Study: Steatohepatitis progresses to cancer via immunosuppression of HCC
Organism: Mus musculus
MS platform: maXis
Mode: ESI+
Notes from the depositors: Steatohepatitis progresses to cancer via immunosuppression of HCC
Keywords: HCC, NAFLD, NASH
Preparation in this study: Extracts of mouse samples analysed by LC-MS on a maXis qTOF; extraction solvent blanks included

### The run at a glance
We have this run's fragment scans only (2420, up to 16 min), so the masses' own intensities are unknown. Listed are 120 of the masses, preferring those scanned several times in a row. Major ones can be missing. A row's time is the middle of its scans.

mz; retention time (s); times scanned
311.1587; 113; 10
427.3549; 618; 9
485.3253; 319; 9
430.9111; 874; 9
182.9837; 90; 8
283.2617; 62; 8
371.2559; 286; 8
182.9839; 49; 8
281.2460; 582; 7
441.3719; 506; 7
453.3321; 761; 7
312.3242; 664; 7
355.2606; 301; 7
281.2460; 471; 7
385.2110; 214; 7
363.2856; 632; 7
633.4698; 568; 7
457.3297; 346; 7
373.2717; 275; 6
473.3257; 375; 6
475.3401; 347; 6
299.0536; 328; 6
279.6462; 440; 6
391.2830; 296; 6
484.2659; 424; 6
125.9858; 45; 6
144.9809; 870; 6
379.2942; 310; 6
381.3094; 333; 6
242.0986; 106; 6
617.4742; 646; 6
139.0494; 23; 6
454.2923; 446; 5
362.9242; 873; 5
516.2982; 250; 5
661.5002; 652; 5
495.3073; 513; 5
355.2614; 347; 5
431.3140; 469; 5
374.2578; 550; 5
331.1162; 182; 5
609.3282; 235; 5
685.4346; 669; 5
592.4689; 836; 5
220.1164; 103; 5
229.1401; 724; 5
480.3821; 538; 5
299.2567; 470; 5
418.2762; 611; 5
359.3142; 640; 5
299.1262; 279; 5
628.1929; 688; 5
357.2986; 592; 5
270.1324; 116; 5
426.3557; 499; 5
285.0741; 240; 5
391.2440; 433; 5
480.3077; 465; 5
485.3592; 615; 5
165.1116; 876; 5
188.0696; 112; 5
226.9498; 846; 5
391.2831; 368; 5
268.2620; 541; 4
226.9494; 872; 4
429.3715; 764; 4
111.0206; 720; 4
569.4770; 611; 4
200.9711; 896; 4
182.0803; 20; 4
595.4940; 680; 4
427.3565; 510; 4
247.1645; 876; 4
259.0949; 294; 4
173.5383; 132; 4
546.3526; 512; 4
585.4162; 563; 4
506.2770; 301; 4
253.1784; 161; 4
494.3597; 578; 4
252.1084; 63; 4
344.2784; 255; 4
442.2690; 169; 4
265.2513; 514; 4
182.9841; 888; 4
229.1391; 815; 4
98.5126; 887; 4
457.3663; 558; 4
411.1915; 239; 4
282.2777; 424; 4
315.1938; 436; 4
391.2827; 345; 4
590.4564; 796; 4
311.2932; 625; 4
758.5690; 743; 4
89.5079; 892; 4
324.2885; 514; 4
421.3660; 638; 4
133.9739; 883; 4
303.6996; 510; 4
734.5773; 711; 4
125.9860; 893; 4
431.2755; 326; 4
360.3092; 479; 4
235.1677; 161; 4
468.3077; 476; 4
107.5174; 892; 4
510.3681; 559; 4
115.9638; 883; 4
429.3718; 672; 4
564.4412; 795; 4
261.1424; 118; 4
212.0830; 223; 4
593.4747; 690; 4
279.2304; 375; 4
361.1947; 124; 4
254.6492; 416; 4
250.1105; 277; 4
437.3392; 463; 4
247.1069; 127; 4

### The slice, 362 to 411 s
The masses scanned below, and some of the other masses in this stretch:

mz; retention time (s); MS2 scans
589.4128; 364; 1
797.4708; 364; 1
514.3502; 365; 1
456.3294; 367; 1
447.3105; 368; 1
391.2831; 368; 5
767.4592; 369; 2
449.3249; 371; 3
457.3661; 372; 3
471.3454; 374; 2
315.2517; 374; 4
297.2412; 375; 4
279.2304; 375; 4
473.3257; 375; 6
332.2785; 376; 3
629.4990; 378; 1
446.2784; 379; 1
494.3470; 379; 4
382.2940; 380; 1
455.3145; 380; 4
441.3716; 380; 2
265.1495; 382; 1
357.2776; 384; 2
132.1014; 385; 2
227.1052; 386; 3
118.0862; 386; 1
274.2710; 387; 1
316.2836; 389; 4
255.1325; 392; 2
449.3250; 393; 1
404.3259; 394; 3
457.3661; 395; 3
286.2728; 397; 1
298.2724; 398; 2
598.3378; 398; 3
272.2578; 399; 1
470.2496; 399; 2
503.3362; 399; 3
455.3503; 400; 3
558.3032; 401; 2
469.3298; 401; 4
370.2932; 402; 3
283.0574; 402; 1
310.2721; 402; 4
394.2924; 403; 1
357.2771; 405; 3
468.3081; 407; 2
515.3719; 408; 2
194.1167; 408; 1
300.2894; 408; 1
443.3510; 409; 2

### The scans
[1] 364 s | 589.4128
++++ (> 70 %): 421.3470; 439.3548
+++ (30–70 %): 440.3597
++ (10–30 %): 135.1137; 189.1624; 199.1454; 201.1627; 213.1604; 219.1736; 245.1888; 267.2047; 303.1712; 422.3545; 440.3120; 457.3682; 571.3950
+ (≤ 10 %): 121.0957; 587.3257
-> C35H57O7+; most likely C35H56O7 as [M+H]+. No structure assigned.
Annotated peaks: 189.1624 C14H21+ | 201.1627 C15H21+ | 219.1736 C15H23O+ | 245.1888 C17H25O+ | 303.1712 C22H23O+ | 421.3470 C23H49O6+ | 422.3545 C30H46O+• | 439.3548 C30H47O2+ | 440.3120 C25H44O6+• | 571.3950 C35H55O6+

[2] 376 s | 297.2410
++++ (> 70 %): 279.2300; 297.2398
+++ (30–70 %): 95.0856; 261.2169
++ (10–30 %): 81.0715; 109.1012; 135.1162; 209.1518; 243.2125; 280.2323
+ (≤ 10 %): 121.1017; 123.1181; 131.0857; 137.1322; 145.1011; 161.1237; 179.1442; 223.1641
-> The ion is C18H33O3+. May be an in-source fragment.
Annotated peaks: 95.0856 C7H11+ | 109.1012 C8H13+ | 131.0857 C10H11+ | 135.1162 C10H15+ | 137.1322 C10H17+ | 145.1011 C11H13+ | 209.1518 C13H21O2+ | 279.2300 C18H31O2+ | 297.2398 precursor

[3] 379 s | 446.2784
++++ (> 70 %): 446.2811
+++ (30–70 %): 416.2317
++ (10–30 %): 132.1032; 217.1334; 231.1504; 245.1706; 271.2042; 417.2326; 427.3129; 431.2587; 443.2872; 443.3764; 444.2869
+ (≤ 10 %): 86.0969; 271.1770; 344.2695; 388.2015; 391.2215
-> Ion formula probably C28H36N3O2+.

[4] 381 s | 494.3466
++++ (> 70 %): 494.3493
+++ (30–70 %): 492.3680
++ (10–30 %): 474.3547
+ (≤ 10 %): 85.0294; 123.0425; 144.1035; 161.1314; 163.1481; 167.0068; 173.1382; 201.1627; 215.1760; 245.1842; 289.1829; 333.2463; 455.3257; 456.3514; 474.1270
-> Fragments with one fitting formula: 163.1481 C12H19+, 161.1314 C12H17+. No confident formula. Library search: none.

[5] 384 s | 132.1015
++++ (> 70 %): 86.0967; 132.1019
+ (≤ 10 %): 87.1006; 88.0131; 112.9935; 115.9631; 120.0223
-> [M+H]+ of C6H13NO2; a weak lead is Leucine, CC(C)CC(N)C(=O)O or something close to it. Likely class: Carboxylic acids and derivatives.
Annotated peaks: 86.0967 C5H12N+ | 132.1019 precursor

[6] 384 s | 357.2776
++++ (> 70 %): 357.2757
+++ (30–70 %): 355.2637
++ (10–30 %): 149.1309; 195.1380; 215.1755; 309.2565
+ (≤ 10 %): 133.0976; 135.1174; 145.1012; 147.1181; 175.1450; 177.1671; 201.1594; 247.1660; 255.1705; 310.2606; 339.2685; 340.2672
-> Ion formula probably C24H37O2+. This scan alone may not settle the call.

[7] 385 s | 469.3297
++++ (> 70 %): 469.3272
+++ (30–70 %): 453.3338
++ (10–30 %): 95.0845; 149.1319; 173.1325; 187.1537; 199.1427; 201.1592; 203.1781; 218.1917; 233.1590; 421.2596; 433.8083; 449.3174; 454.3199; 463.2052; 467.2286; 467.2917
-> Ion formula probably C30H45O4+. Much of the strong signal is not assigned to this ion.

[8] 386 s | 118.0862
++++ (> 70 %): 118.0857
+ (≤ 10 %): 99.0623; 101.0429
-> Ion formula probably C5H12NO2+. This scan alone may not settle the call.

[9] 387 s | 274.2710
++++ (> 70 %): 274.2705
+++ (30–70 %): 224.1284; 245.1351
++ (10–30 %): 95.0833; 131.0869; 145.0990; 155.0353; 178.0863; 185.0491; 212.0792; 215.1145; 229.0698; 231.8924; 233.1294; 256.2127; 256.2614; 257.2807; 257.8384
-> Ion formula probably C16H36NO2+. This scan alone may not settle the call. Much of the strong signal is not assigned to this ion.

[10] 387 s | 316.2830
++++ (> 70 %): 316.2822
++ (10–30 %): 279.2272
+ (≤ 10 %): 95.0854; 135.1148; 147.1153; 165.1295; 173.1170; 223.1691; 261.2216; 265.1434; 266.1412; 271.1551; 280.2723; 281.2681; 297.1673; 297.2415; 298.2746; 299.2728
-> Ion formula probably C18H38NO3+.

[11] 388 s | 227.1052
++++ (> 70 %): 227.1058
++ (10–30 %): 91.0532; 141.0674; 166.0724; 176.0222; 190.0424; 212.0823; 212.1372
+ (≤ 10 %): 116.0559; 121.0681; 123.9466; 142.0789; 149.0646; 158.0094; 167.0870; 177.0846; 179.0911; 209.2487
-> Ion formula probably C15H15O2+.

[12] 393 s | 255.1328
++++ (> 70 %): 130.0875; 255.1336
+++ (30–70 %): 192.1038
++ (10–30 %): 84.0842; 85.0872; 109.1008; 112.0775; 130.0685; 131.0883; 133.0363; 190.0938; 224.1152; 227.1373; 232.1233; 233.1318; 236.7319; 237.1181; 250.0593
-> C12H19N2O4+; most likely C12H18N2O4 as [M+H]+. No structure assigned.

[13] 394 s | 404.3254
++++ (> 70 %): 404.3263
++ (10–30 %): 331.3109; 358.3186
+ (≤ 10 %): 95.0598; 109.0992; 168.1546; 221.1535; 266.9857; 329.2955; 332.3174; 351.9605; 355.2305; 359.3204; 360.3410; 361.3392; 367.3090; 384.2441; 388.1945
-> C24H42N3O2+; most likely C24H41N3O2 as [M+H]+. No structure assigned. Likely class: Carboxylic acids and derivatives. This scan alone may not settle the call.
Annotated peaks: 95.0598 C5H7N2+ | 221.1535 C14H21O2+ | 331.3109 C22H39N2+ | 332.3174 C22H40N2+• | 358.3186 C23H40N3+ | 404.3263 precursor
Possible structures for C24H41N3O2 [M+H]+ (probability): 0.18 CCCCCCCCC=CCCCCCCCC1NC(C(=O)O)Cc2[nH]cnc21 (in silico) | 0.82 none of these

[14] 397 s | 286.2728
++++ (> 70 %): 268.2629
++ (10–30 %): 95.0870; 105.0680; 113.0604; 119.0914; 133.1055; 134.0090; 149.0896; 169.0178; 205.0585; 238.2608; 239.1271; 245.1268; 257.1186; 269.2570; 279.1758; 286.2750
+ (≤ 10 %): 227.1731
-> C17H36NO2+; most likely C17H35NO2 as [M+H]+. No structure assigned. Much of the strong signal is not assigned to this ion.

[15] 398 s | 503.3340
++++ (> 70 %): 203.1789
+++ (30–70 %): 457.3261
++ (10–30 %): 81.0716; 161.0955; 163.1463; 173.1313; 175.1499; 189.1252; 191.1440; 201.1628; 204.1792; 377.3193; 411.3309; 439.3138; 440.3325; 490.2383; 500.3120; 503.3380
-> The ion is C30H47O6+.

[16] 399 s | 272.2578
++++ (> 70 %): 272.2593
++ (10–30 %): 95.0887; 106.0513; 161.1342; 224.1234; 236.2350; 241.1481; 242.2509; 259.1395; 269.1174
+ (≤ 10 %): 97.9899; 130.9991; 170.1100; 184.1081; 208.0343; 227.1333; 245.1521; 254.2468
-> Precursor loses H2O to 254.2468, 2 H2O to 236.2350. No confident formula. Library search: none.

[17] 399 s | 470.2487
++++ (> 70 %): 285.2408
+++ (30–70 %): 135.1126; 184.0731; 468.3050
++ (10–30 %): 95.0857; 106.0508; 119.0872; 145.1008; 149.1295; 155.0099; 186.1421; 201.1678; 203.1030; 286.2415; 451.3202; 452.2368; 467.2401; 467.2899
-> A weak lead: LPS 14:0, C20H40NO9P, [M+H]+.

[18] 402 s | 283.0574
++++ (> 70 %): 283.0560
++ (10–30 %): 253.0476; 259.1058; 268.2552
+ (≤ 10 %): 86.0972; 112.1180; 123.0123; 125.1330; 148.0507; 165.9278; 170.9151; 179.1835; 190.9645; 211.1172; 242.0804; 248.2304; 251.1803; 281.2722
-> Precursor loses CH2O to 253.0476. No confident formula. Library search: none.

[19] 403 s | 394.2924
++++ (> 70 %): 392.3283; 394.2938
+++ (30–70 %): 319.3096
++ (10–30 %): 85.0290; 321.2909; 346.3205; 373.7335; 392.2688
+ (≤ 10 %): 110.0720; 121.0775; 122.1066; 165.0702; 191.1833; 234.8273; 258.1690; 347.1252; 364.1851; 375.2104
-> Ion formula probably C23H40NO4+. This scan alone may not settle the call.

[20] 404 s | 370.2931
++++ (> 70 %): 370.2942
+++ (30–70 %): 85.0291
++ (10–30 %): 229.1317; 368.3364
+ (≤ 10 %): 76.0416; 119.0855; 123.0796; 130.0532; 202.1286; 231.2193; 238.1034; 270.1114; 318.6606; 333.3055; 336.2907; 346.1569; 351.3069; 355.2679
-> Ion formula probably C21H40NO4+.

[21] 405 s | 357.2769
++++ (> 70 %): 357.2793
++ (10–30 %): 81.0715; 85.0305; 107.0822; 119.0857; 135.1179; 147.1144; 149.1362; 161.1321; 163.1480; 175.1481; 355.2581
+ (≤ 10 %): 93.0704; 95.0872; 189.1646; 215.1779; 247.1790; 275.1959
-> The ion is C24H37O2+.

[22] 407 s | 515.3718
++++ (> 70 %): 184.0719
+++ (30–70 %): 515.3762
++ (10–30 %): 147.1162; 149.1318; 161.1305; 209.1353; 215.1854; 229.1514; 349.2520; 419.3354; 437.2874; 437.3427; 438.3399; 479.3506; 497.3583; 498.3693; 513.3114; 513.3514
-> Precursor loses H2O to 497.3583, 2 H2O to 479.3506. Fragments with one fitting formula: 149.1318 C11H17+, 147.1162 C11H15+. No confident formula. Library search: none.

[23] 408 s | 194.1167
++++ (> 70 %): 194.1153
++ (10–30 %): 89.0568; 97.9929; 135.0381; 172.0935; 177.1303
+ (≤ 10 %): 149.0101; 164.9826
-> Ion formula probably C11H16NO2+.

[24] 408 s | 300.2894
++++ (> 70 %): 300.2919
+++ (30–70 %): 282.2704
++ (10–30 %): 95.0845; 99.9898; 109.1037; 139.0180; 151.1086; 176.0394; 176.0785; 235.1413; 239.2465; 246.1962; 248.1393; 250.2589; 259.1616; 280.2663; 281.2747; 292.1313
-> Fragments with one fitting formula: 95.0845 C7H11+. No confident formula. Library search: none.

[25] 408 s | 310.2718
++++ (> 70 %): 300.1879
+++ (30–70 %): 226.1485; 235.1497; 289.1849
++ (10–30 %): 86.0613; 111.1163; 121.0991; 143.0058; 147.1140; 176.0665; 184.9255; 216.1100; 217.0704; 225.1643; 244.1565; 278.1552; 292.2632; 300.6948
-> The ion is C19H36NO2+. This scan alone may not settle the call. Much of the strong signal is not assigned to this ion.

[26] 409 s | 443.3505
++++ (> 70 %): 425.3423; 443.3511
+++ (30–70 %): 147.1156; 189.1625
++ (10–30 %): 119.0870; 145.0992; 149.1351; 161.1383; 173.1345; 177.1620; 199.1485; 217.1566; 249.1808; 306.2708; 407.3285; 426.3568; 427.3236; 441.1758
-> The ion is C29H47O3+.

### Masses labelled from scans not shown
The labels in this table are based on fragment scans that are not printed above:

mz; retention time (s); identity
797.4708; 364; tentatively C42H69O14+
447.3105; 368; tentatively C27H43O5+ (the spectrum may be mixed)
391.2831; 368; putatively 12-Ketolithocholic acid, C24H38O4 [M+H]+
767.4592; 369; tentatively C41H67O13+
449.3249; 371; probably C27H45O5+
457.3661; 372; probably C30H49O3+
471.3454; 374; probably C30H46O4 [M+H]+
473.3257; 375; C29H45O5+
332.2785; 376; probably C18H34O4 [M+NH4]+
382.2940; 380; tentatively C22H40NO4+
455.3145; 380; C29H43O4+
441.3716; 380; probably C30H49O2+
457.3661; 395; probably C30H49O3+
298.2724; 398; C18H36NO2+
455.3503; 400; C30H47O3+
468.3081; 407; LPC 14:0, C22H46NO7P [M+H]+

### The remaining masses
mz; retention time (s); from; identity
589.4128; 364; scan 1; probably C35H56O7 [M+H]+
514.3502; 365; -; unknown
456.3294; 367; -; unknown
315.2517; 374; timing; probably [M+H]+ of the molecule that gives 332.2785 (C18H34O4)
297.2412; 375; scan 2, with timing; probably [M+H-H2O]+ of the molecule that gives 332.2785 (C18H34O4)
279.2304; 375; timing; probably [M+H-2H2O]+ of the molecule that gives 332.2785 (C18H34O4)
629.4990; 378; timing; probably [2M+H]+ of the molecule that gives 332.2785 (C18H34O4)
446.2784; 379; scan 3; tentatively C28H36N3O2+
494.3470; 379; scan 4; unknown
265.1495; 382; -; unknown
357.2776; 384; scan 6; tentatively C24H37O2+
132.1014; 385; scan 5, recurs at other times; tentatively Leucine or an isomer, C6H13NO2 [M+H]+ (perhaps background, or a peak's tail)
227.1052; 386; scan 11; tentatively C15H15O2+
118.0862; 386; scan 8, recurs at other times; tentatively C5H12NO2+ (perhaps background, or a peak's tail)
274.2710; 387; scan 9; tentatively C16H36NO2+ (the spectrum may be mixed)
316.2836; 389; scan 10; tentatively C18H38NO3+
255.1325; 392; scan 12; probably C12H18N2O4 [M+H]+
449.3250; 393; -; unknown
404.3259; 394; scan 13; probably C24H41N3O2 [M+H]+
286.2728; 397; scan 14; probably C17H35NO2 [M+H]+ (the spectrum may be mixed)
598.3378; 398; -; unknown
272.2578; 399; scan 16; unknown
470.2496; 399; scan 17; tentatively LPS 14:0, C20H40NO9P [M+H]+
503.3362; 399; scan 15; probably C30H47O6+
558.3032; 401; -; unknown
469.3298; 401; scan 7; tentatively C30H45O4+ (the spectrum may be mixed)
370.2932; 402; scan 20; tentatively C21H40NO4+
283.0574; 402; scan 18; unknown
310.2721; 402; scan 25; probably C19H36NO2+ (the spectrum may be mixed)
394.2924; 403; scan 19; tentatively C23H40NO4+
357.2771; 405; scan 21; probably C24H37O2+
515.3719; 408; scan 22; unknown
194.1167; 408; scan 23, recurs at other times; tentatively C11H16NO2+ (perhaps background, or a peak's tail)
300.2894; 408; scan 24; unknown
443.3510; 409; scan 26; probably C29H47O3+

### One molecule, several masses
- At 376 s, 5 masses probably come from one molecule, C18H34O4: 332.2785 [M+NH4]+, 315.2517 [M+H]+, 297.2412 [M+H-H2O]+, 279.2304 [M+H-2H2O]+ and 629.4990 [2M+H]+.